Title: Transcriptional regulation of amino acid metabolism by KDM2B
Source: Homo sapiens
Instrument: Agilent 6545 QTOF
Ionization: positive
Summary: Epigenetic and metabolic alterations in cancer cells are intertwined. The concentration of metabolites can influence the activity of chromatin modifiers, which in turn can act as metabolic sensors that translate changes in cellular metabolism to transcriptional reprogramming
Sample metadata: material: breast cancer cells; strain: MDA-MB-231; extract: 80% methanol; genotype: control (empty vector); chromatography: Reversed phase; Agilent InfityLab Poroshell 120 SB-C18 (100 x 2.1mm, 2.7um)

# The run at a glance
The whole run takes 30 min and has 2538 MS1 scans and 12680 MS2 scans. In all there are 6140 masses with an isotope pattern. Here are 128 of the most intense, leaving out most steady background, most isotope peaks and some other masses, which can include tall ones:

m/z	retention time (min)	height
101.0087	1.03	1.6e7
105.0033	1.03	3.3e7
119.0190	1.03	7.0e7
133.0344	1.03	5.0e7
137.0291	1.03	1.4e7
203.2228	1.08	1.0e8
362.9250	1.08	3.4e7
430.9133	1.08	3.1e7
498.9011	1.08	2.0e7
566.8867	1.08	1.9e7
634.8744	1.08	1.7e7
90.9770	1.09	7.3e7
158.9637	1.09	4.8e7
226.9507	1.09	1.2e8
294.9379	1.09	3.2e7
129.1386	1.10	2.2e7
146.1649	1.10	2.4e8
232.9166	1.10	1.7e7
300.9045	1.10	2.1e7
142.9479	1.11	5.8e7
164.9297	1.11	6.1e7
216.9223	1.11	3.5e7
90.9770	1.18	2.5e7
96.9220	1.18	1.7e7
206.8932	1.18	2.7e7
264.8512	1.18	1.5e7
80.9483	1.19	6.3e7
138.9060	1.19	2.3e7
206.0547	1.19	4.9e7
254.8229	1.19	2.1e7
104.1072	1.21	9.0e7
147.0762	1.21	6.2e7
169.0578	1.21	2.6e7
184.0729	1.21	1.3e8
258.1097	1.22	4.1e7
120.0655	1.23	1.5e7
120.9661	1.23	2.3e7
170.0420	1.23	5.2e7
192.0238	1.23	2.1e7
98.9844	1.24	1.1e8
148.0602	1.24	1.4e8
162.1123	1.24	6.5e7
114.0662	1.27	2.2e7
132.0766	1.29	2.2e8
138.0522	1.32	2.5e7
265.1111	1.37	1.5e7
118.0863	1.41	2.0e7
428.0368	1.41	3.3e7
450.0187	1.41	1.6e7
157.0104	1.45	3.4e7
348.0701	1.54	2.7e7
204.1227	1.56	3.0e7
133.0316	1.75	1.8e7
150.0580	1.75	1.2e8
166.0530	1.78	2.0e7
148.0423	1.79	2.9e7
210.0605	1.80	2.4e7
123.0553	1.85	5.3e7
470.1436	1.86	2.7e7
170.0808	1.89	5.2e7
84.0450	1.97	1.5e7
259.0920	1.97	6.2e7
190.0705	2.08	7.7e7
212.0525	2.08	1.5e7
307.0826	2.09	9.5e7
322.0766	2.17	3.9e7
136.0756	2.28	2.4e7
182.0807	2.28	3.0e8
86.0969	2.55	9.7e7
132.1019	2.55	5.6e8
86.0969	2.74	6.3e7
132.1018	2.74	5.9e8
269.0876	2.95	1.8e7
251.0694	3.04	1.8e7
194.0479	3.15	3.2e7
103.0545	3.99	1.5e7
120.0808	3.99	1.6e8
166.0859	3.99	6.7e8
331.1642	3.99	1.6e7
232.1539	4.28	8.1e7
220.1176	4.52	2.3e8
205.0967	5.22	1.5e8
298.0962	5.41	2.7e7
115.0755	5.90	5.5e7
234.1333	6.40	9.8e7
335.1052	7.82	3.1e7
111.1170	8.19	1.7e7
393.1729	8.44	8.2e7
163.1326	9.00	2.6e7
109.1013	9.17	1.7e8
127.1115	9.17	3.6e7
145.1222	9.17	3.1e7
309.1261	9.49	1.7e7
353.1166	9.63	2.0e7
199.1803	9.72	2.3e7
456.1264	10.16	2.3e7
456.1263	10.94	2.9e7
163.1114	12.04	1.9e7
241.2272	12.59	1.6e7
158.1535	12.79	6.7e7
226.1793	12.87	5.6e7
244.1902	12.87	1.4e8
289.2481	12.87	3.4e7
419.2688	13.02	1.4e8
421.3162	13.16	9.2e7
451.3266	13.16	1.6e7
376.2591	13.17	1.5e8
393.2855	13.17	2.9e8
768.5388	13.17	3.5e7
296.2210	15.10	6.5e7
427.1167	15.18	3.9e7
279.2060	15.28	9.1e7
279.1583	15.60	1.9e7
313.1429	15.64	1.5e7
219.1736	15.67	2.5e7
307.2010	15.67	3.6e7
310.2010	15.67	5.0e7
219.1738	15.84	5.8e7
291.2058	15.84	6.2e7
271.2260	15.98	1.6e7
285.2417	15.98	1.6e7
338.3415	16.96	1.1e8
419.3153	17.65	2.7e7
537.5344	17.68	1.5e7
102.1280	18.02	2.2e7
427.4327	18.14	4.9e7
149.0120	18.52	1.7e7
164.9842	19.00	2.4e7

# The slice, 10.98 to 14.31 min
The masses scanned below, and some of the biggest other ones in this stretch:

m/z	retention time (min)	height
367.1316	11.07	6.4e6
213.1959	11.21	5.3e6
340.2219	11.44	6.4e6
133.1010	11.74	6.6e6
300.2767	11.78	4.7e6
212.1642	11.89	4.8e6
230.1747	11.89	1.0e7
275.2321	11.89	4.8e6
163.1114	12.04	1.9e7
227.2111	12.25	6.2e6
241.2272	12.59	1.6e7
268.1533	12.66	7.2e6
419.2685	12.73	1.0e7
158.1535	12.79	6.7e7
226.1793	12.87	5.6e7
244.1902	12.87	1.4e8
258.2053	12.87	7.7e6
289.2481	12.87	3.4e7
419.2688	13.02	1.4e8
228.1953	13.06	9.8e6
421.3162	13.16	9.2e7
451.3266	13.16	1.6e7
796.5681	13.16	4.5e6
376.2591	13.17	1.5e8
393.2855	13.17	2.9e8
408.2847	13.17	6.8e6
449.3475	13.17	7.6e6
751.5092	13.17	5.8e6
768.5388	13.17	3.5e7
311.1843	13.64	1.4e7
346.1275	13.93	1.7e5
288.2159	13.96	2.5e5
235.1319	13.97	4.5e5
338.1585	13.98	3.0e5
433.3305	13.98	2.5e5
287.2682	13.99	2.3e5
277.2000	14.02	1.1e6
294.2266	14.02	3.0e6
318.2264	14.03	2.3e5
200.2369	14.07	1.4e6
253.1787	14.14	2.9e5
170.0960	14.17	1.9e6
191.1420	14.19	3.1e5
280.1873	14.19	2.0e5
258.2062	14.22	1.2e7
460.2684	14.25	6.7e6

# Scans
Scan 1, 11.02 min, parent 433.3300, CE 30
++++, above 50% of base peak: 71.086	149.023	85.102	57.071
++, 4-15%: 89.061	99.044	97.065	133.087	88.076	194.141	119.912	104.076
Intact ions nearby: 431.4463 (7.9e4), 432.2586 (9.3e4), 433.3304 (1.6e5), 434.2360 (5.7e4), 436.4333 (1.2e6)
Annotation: Peaks explained: 149.023 C8H5O3+, 85.102 C6H13+, 71.086 C5H11+. Likely formula C27H44O4 ([M+H]+, ion C27H45O4+). Estimated probability 0.91.
Possible structures for C27H44O4 [M+H]+ (probability):
- CC(C)CCCCCCCOC(=O)c1ccccc1C(=O)OCCCCCCC(C)C, p=0.14
- 2-O-decyl 1-O-nonyl benzene-1,2-dicarboxylate, CCCCCCCCCCOC(=O)c1ccccc1C(=O)OCCCCCCCCC, p=0.09
- something else, p=0.77

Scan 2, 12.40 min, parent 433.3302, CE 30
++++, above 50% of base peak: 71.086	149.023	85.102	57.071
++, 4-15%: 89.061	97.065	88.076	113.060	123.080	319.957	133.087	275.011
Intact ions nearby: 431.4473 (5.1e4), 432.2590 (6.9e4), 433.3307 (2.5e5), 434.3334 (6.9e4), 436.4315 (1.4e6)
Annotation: Peaks explained: 149.023 C8H5O3+, 85.102 C6H13+, 71.086 C5H11+, 57.071 C4H9+. Likely formula C27H44O4 ([M+H]+, ion C27H45O4+). Estimated probability 0.91.
Possible structures for C27H44O4 [M+H]+ (probability):
- CC(C)CCCCCCCOC(=O)c1ccccc1C(=O)OCCCCCCC(C)C, p=0.14
- 2-O-decyl 1-O-nonyl benzene-1,2-dicarboxylate, CCCCCCCCCCOC(=O)c1ccccc1C(=O)OCCCCCCCCC, p=0.09
- something else, p=0.77

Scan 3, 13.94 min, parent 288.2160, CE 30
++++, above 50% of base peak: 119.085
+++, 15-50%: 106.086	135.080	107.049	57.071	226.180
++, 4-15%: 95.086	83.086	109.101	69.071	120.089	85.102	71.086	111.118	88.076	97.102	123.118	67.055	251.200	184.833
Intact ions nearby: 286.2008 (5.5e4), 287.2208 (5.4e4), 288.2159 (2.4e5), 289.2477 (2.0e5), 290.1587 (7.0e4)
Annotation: Ion formula C15H30NO4+; adduct and structure open. Estimated probability 1.00.

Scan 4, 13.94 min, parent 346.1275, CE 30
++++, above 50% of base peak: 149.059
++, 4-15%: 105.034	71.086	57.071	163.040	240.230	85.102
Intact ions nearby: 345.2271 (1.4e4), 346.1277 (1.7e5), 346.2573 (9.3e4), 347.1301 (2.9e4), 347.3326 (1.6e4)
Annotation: Assigned ions: 149.059 C9H9O2+, 105.034 C7H5O+. Likely formula C18H16O6 ([M+NH4]+, ion C18H20NO6+). Estimated probability 0.94.

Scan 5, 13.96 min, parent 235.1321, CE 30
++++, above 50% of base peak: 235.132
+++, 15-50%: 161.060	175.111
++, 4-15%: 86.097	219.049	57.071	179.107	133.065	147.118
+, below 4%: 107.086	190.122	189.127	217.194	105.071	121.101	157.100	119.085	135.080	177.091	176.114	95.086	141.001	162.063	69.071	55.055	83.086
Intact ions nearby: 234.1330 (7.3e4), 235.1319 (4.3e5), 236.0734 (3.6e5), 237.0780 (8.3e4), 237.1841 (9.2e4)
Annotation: Neutral losses: C2H4O2 to 175.111. By mass alone: 147.118 C11H15+, 121.101 C9H13+, 107.086 C8H11+, 105.071 C8H9+, 86.097 C5H12N+. Often a marker: 86.097 (leucine or isoleucine immonium); isomers are possible. No confident formula. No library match.

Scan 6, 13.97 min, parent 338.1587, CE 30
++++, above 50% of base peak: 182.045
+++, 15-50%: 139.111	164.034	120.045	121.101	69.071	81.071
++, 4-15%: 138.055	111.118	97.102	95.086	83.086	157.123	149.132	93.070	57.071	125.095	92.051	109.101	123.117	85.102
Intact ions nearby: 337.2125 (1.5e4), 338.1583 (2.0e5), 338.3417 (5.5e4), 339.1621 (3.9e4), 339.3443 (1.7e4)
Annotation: Peaks explained: 182.045 C8H8NO4+, 139.111 C9H15O+, 120.045 C7H6NO+. Best ion formula, uncertain: C17H24NO6+. Estimated probability 0.63.

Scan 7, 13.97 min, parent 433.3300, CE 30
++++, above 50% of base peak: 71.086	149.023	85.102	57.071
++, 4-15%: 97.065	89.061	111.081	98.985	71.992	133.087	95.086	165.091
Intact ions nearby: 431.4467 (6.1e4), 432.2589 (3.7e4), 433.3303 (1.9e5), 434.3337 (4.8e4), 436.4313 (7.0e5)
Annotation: Likely formula C27H44O4 ([M+H]+, ion C27H45O4+). Estimated probability 0.91.
Possible structures for C27H44O4 [M+H]+ (probability):
- CC(C)CCCCCCCOC(=O)c1ccccc1C(=O)OCCCCCCC(C)C, p=0.14
- 2-O-decyl 1-O-nonyl benzene-1,2-dicarboxylate, CCCCCCCCCCOC(=O)c1ccccc1C(=O)OCCCCCCCCC, p=0.09
- something else, p=0.77

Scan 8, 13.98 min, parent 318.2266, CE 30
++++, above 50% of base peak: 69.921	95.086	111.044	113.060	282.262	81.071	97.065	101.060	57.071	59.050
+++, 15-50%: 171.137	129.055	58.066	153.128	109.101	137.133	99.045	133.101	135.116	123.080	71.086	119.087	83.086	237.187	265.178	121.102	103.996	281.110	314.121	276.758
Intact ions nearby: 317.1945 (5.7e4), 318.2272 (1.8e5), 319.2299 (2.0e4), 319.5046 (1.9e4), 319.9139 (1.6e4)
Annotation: Assigned ions: 113.060 C6H9O2+, 111.044 C6H7O2+, 101.060 C5H9O2+, 97.065 C6H9O+, 95.086 C7H11+, 81.071 C6H9+. Ion formula C16H32NO5+; adduct and structure open. Estimated probability 0.97.

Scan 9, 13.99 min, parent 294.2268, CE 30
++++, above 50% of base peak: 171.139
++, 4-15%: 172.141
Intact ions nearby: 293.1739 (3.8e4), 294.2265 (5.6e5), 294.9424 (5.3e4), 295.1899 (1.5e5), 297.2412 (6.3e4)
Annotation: Ion formula C14H32NO5+; adduct and structure open. This scan alone may not settle the call. Some main peaks are unassigned, so the spectrum may be mixed.

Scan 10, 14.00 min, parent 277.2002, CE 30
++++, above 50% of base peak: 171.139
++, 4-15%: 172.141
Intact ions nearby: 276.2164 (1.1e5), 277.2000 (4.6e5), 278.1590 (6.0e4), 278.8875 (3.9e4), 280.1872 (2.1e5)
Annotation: Likely formula C14H28O5 ([M+H]+, ion C14H29O5+). Estimated probability 1.00.
Possible structures for C14H28O5 [M+H]+ (probability):
- 2-[2-(2-hydroxyethoxy)ethoxy]ethyl octanoate, CCCCCCCC(=O)OCCOCCOCCO, p=0.46
- something else, p=0.54

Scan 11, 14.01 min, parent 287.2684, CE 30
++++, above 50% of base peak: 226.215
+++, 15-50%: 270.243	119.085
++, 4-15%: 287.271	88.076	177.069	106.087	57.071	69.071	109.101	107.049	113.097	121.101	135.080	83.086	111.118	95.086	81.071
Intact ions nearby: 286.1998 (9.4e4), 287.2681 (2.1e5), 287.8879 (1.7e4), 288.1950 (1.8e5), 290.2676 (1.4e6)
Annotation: Neutral losses: NH3 to 270.243. Likely formula C16H34N2O2 ([M+H]+, ion C16H35N2O2+).

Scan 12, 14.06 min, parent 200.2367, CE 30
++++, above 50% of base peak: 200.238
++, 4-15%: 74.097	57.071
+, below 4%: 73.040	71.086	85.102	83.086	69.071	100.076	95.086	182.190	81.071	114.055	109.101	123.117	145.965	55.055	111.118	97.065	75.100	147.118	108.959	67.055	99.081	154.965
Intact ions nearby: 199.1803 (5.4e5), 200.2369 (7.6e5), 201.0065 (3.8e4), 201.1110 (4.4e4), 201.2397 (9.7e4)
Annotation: Fragment formulas: 71.086 C5H11+, 57.071 C4H9+. Ion formula C13H30N+; adduct and structure open. Estimated probability 1.00.

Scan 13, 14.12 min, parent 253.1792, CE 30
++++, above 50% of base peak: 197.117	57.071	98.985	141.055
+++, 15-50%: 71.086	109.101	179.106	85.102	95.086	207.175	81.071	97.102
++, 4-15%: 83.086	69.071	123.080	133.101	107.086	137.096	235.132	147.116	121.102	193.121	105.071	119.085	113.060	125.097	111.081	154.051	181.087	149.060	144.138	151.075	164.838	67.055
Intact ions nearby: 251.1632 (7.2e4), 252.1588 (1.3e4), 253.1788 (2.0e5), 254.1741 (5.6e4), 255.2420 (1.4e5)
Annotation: Likely formula C15H24O3 ([M+H]+, ion C15H25O3+). Estimated probability 0.93.

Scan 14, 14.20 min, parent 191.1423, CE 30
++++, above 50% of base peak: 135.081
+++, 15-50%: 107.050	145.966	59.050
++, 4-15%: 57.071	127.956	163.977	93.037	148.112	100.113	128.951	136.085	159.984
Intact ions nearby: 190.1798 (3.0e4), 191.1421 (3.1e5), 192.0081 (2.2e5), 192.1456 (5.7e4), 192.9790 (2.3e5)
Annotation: Neutral losses: C4H8 to 135.081. Likely formula C13H18O ([M+H]+, ion C13H19O+). Estimated probability 0.77.

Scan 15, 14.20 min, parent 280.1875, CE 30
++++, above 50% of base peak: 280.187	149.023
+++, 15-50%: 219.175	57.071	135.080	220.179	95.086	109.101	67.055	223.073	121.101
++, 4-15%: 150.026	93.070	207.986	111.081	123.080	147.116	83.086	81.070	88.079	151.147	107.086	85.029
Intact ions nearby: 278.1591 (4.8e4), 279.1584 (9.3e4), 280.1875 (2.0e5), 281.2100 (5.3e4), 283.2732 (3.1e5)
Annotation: Neutral losses: C5H7NO3 to 151.147. By mass alone: 111.081 C7H11O+, 109.101 C8H13+, 95.086 C7H11+, 83.086 C6H11+, 57.071 C4H9+. No confident formula. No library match.

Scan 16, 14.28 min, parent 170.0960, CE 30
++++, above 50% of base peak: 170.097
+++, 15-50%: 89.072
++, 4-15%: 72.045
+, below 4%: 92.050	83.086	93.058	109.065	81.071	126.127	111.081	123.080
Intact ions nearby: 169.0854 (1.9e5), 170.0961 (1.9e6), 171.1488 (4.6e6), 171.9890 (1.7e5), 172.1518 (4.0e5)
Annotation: Neutral losses: C6H6 to 92.050. Ion formula C12H12N+; adduct and structure open.

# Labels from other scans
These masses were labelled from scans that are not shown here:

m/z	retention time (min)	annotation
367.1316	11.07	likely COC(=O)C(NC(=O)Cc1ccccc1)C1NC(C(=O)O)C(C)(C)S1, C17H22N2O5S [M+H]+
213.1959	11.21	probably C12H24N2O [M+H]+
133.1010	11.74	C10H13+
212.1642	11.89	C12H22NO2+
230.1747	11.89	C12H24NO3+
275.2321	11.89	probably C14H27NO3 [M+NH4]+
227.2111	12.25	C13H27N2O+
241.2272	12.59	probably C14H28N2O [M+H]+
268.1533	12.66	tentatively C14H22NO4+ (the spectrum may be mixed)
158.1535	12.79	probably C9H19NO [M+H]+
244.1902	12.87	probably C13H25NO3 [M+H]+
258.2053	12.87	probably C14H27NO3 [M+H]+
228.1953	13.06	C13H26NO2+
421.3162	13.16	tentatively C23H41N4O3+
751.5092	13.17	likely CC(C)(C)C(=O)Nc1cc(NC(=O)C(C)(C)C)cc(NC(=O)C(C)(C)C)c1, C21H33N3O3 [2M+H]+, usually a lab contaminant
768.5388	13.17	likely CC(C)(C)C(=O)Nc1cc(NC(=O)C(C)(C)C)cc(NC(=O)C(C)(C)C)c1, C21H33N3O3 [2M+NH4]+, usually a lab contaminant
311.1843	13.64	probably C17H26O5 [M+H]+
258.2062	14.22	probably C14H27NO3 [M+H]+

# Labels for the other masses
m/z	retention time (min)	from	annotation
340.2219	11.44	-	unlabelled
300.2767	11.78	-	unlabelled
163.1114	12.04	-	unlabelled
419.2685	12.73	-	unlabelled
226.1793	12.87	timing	probably [M+H-H2O]+ of the molecule that gives 244.1902 (C13H25NO3)
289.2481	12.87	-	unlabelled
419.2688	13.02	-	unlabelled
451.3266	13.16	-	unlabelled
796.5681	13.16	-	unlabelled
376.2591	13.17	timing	probably [M+H]+ of the molecule that gives 768.5388 (C21H33N3O3), usually a lab contaminant
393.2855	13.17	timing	probably [M+NH4]+ of the molecule that gives 768.5388 (C21H33N3O3), usually a lab contaminant
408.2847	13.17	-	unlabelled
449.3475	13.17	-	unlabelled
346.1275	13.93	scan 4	probably C18H16O6 [M+NH4]+
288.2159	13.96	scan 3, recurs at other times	C15H30NO4+ (perhaps background, or a peak's tail)
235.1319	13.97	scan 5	unlabelled
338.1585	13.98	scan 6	tentatively C17H24NO6+
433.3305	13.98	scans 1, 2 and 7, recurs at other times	probably C27H44O4 [M+H]+ (perhaps background, or a peak's tail)
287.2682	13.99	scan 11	probably C16H34N2O2 [M+H]+
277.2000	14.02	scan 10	probably C14H28O5 [M+H]+
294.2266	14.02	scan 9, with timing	probably [M+NH4]+ of the molecule that gives 277.2000 (C14H28O5)
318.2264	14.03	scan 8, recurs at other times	C16H32NO5+ (perhaps background, or a peak's tail)
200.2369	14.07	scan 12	C13H30N+
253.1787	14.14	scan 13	probably C15H24O3 [M+H]+
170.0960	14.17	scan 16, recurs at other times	probably C12H12N+ (perhaps background, or a peak's tail)
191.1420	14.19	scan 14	probably C13H18O [M+H]+
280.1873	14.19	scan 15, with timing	probably [M+Na]+ of the molecule that gives 258.2062 (C14H27NO3)
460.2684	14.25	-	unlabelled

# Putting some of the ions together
- At 12.87 min, 2 masses probably come from one molecule, C13H25NO3: 244.1902 [M+H]+ and 226.1793 [M+H-H2O]+.
- At 13.17 min, 3 masses probably come from one molecule, likely CC(C)(C)C(=O)Nc1cc(NC(=O)C(C)(C)C)cc(NC(=O)C(C)(C)C)c1 (C21H33N3O3), usually a lab contaminant: 768.5388 [2M+NH4]+, 376.2591 [M+H]+ and 393.2855 [M+NH4]+.
- At 14.02 min, 2 masses probably come from one molecule, C14H28O5: 277.2000 [M+H]+ and 294.2266 [M+NH4]+.
- At 14.22 min, 2 masses probably come from one molecule, C14H27NO3: 258.2062 [M+H]+ and 280.1873 [M+Na]+.